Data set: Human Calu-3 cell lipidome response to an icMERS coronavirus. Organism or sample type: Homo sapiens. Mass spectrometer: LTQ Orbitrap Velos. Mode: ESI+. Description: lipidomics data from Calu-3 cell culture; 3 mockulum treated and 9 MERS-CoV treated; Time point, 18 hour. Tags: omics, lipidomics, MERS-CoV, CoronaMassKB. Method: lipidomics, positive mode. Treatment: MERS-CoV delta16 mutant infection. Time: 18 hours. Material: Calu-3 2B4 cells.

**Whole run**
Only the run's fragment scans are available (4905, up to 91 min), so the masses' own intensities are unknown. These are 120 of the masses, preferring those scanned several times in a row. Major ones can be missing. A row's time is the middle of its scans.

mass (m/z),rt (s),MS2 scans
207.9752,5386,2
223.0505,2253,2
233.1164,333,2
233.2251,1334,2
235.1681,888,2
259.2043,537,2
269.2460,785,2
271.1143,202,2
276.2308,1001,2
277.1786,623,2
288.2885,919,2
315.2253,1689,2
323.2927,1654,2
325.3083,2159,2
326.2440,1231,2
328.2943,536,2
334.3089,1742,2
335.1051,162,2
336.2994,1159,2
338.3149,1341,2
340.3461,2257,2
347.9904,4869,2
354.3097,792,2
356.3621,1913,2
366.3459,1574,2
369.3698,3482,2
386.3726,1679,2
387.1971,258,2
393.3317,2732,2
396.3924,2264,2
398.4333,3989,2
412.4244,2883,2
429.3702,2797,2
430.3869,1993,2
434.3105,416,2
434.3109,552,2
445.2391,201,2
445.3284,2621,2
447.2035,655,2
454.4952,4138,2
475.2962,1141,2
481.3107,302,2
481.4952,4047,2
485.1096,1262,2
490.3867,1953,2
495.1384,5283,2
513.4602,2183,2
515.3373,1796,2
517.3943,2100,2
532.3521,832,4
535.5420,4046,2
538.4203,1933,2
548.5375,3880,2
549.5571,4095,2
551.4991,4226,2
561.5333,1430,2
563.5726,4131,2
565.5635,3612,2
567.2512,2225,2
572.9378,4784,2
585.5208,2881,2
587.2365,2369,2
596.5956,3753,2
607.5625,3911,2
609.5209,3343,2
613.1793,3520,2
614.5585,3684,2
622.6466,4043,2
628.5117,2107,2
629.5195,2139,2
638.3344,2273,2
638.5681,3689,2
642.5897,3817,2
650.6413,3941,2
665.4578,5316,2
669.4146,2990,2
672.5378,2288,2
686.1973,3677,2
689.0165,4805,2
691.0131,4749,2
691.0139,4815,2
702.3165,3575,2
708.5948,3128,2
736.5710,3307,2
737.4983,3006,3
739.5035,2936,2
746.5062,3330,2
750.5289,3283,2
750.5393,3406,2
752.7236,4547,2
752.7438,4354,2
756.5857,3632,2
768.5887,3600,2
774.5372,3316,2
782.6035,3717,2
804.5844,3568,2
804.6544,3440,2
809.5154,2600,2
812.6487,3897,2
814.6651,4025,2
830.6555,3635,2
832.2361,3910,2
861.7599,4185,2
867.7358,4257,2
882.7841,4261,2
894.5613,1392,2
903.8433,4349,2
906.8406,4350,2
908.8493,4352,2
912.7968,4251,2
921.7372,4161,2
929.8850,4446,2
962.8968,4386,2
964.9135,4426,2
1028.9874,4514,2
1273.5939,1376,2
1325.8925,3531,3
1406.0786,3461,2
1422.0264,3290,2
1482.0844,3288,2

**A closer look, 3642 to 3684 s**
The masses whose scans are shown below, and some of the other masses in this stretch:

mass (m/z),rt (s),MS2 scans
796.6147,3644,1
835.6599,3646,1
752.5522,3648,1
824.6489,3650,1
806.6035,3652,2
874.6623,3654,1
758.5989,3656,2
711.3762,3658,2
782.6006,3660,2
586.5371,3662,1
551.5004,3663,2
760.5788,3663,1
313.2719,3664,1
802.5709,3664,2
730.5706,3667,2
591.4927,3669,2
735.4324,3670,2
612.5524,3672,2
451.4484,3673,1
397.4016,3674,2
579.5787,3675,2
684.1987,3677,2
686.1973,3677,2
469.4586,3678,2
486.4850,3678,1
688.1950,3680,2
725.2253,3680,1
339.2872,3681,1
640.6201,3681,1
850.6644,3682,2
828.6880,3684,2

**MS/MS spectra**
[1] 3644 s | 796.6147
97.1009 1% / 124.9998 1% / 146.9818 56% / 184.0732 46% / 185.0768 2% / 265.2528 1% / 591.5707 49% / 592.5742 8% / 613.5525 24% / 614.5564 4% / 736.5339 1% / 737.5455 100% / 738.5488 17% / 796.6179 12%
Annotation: Tentative composition C44H88NNaO7P+. Class: Glycerophospholipids.
Peak formulas, by exact mass:
  146.9818: C2H5NaO4P+
  737.5455: C41H79NaO7P+
  796.6179: precursor

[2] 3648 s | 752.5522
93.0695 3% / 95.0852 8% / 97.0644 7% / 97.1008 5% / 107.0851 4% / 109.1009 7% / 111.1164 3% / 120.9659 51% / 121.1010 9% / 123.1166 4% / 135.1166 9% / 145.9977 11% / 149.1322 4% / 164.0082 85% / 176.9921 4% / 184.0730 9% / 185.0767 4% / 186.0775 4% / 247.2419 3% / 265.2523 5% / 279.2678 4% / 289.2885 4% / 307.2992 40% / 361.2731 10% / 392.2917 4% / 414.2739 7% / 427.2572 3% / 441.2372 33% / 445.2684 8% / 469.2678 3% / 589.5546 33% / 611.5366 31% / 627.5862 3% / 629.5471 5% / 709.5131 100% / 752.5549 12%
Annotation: Mass differences fit C2H8NO4P to 611.5366. Fragments with one fitting formula: 135.1166 C10H15+, 121.1010 C9H13+, 109.1009 C8H13+, 97.1008 C7H13+, 95.0852 C7H11+. No confident formula. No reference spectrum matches.

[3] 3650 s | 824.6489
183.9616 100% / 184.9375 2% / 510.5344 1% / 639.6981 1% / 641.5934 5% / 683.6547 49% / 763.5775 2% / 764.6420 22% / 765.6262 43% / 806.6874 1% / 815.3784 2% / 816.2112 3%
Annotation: Tentative composition C48H91NO7P+. A better scan would help confirm this. Much of the strong signal is not assigned to this ion.

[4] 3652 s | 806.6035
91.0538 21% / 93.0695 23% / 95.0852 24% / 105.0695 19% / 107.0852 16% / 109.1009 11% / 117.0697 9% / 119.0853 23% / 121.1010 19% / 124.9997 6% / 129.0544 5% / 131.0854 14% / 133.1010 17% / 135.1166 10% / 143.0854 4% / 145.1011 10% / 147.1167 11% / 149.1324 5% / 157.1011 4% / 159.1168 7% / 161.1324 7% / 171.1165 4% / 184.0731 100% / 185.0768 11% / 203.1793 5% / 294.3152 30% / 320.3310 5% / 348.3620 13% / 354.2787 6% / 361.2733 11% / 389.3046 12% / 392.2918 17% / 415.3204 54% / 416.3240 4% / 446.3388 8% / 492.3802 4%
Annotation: Tentative composition C47H85NO7P+.
Peak formulas, by exact mass:
  91.0538: C7H7+
  93.0695: C7H9+
  95.0852: C7H11+
  105.0695: C8H9+
  107.0852: C8H11+
  109.1009: C8H13+
  117.0697: C9H9+
  119.0853: C9H11+
  121.1010: C9H13+
  124.9997: C2H6O4P+
  129.0544: C6H9O3+
  131.0854: C10H11+
  133.1010: C10H13+
  135.1166: C10H15+
  143.0854: C11H11+
  145.1011: C11H13+
  147.1167: C11H15+
  149.1324: C11H17+
  157.1011: C12H13+
  159.1168: C12H15+
  161.1324: C12H17+
  171.1165: C13H15+
  184.0731: C5H15NO4P+
  203.1793: C15H23+
  294.3152: C20H40N+
  320.3310: C22H42N+
  348.3620: C24H46N+
  354.2787: C24H36NO+
  361.2733: C23H37O3+
  389.3046: C25H41O3+
  392.2918: C20H43NO4P+
  415.3204: C27H43O3+
  446.3388: C24H49NO4P+
  492.3802: C26H55NO5P+

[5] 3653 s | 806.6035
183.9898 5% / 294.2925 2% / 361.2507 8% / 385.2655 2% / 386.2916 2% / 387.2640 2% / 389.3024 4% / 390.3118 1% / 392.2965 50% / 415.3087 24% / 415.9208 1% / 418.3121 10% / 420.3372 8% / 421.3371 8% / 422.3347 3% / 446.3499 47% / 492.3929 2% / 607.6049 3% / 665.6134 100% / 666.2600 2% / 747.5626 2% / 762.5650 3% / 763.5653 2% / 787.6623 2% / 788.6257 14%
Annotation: Composition C47H85NO7P+; not identified further. Class: Glycerophospholipids. A better scan would help confirm this.
Peak formulas, by exact mass:
  415.3087: C26H41NO3+•

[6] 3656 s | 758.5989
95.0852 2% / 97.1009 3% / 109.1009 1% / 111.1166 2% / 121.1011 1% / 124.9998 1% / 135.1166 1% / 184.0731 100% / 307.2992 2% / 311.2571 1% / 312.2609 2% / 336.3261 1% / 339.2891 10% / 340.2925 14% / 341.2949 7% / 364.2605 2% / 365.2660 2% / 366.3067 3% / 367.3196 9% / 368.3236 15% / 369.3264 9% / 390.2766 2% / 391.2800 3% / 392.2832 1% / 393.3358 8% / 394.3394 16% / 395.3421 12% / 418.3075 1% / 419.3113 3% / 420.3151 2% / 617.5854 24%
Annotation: Tentative composition C43H85NO7P+. Class: Glycerophospholipids.
Peak formulas, by exact mass:
  184.0731: C5H15NO4P+
  339.2891: C21H39O3+
  367.3196: C23H43O3+
  393.3358: C25H45O3+
  617.5854: C41H77O3+

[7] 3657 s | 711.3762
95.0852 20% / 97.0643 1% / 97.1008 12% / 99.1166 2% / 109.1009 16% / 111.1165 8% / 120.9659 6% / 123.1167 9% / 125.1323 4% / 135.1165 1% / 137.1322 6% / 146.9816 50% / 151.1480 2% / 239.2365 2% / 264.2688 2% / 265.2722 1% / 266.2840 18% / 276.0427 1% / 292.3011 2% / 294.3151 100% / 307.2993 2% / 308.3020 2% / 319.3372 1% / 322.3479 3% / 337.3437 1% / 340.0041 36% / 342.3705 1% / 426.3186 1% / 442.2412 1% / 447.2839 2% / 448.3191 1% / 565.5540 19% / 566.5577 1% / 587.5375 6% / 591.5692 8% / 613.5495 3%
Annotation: Fragments with one fitting formula: 137.1322 C10H17+, 123.1167 C9H15+, 111.1165 C8H15+, 109.1009 C8H13+, 97.1008 C7H13+, 95.0852 C7H11+. No confident formula. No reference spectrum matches.

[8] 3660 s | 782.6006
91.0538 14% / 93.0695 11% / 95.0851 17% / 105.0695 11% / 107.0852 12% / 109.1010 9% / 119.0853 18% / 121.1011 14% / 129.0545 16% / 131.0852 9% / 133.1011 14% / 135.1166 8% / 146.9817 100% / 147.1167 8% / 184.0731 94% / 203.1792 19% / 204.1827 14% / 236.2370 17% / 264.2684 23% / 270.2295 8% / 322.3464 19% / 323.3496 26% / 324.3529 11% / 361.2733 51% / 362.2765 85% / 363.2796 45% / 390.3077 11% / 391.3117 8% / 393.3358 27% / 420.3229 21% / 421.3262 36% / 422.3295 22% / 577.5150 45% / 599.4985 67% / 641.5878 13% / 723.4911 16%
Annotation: Composition C45H85NO7P+; not identified further. Class: Glycerophospholipids.
Peak formulas, by exact mass:
  91.0538: C7H7+
  93.0695: C7H9+
  95.0851: C7H11+
  105.0695: C8H9+
  107.0852: C8H11+
  109.1010: C8H13+
  119.0853: C9H11+
  121.1011: C9H13+
  129.0545: C6H9O3+
  131.0852: C10H11+
  133.1011: C10H13+
  135.1166: C10H15+
  147.1167: C11H15+
  184.0731: C5H15NO4P+
  203.1792: C15H23+
  236.2370: C16H30N+
  264.2684: C18H34N+
  322.3464: C22H44N+
  361.2733: C23H37O3+
  393.3358: C25H45O3+
  420.3229: C22H47NO4P+
  641.5878: C43H77O3+

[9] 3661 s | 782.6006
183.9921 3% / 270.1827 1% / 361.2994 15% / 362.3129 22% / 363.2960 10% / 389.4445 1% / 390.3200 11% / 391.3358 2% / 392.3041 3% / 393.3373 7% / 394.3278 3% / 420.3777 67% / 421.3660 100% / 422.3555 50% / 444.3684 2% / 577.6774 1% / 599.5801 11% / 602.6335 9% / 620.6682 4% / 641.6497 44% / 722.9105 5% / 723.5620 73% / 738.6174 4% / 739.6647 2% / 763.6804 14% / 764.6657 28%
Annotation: Tentative composition C45H85NO7P+. A better scan would help confirm this.

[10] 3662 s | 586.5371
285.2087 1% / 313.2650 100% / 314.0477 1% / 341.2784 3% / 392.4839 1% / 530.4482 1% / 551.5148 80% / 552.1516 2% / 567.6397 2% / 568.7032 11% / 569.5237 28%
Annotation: Composition C35H72NO5+; not identified further. Much of the strong signal is not assigned to this ion.

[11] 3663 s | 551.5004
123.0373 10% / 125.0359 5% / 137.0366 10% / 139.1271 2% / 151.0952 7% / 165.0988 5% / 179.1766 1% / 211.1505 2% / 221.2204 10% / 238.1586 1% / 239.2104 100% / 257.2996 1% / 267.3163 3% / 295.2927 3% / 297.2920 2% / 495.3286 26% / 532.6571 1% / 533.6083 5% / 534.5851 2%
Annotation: Tentative composition C35H67O4+. A better scan would help confirm this.

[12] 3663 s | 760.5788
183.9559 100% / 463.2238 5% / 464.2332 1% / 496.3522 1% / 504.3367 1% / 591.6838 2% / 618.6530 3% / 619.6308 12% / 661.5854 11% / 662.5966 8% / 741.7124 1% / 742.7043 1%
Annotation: Tentative composition C42H83NO8P+. A better scan would help confirm this.

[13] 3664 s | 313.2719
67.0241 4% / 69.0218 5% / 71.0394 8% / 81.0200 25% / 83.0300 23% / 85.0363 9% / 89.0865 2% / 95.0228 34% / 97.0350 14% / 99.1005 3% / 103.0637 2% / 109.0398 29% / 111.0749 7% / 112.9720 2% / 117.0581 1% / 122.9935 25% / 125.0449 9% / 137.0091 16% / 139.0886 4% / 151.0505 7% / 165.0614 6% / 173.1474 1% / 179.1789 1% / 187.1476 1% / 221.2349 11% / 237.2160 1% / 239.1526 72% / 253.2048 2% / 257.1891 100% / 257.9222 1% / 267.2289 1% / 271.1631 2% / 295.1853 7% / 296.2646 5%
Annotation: Tentative composition C19H37O3+. A better scan would help confirm this. Much of the strong signal is not assigned to this ion.

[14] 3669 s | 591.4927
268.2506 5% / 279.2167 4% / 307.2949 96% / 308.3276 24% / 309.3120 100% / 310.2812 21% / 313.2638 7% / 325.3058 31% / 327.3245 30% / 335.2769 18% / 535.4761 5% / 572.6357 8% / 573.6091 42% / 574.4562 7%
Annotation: Composition C35H68NaO5+; not identified further. A better scan would help confirm this.

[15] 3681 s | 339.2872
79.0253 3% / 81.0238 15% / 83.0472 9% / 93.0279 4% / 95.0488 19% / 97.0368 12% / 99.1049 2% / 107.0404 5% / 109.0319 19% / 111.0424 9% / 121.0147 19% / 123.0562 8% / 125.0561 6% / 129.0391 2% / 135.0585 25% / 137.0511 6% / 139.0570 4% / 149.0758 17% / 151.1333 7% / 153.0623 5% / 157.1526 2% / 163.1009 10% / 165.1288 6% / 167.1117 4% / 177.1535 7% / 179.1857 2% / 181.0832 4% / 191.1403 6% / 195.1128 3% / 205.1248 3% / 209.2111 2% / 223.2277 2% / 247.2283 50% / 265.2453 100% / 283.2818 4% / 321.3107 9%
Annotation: Tentative composition C21H39O3+. A better scan would help confirm this. Much of the strong signal is not assigned to this ion.

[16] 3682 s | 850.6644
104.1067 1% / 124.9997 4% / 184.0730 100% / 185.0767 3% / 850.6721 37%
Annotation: C50H93NO7P+; most likely C50H92NO7P as [M+H]+. No structure assigned.
Peak formulas, by exact mass:
  184.0730: C5H15NO4P+
  850.6721: precursor

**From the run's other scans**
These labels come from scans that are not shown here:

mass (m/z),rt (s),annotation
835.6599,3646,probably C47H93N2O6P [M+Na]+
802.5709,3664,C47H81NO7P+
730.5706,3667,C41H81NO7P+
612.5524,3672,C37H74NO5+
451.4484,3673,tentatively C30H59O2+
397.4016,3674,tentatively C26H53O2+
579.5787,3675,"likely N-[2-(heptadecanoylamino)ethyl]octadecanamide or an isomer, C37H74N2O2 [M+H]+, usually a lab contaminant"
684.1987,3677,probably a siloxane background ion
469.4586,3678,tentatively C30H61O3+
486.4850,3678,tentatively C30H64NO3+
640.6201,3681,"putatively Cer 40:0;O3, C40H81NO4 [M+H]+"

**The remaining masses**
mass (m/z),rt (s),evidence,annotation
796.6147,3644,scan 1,tentatively C44H88NNaO7P+
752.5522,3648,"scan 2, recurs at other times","unassigned (perhaps background, or a peak's tail)"
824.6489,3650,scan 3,tentatively C48H91NO7P+ (the spectrum may be mixed)
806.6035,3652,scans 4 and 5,tentatively C47H85NO7P+
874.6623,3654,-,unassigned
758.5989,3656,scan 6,tentatively C43H85NO7P+
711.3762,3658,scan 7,unassigned
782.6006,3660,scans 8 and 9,C45H85NO7P+
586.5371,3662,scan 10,probably C35H72NO5+ (the spectrum may be mixed)
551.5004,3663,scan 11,tentatively C35H67O4+
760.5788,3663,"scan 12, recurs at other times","tentatively C42H83NO8P+ (perhaps background, or a peak's tail)"
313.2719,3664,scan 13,tentatively C19H37O3+ (the spectrum may be mixed)
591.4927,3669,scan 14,probably C35H68NaO5+
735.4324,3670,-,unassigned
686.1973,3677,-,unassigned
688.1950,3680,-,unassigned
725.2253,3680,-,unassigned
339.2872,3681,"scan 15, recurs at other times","tentatively C21H39O3+ (the spectrum may be mixed) (perhaps background, or a peak's tail)"
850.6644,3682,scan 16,probably C50H92NO7P [M+H]+
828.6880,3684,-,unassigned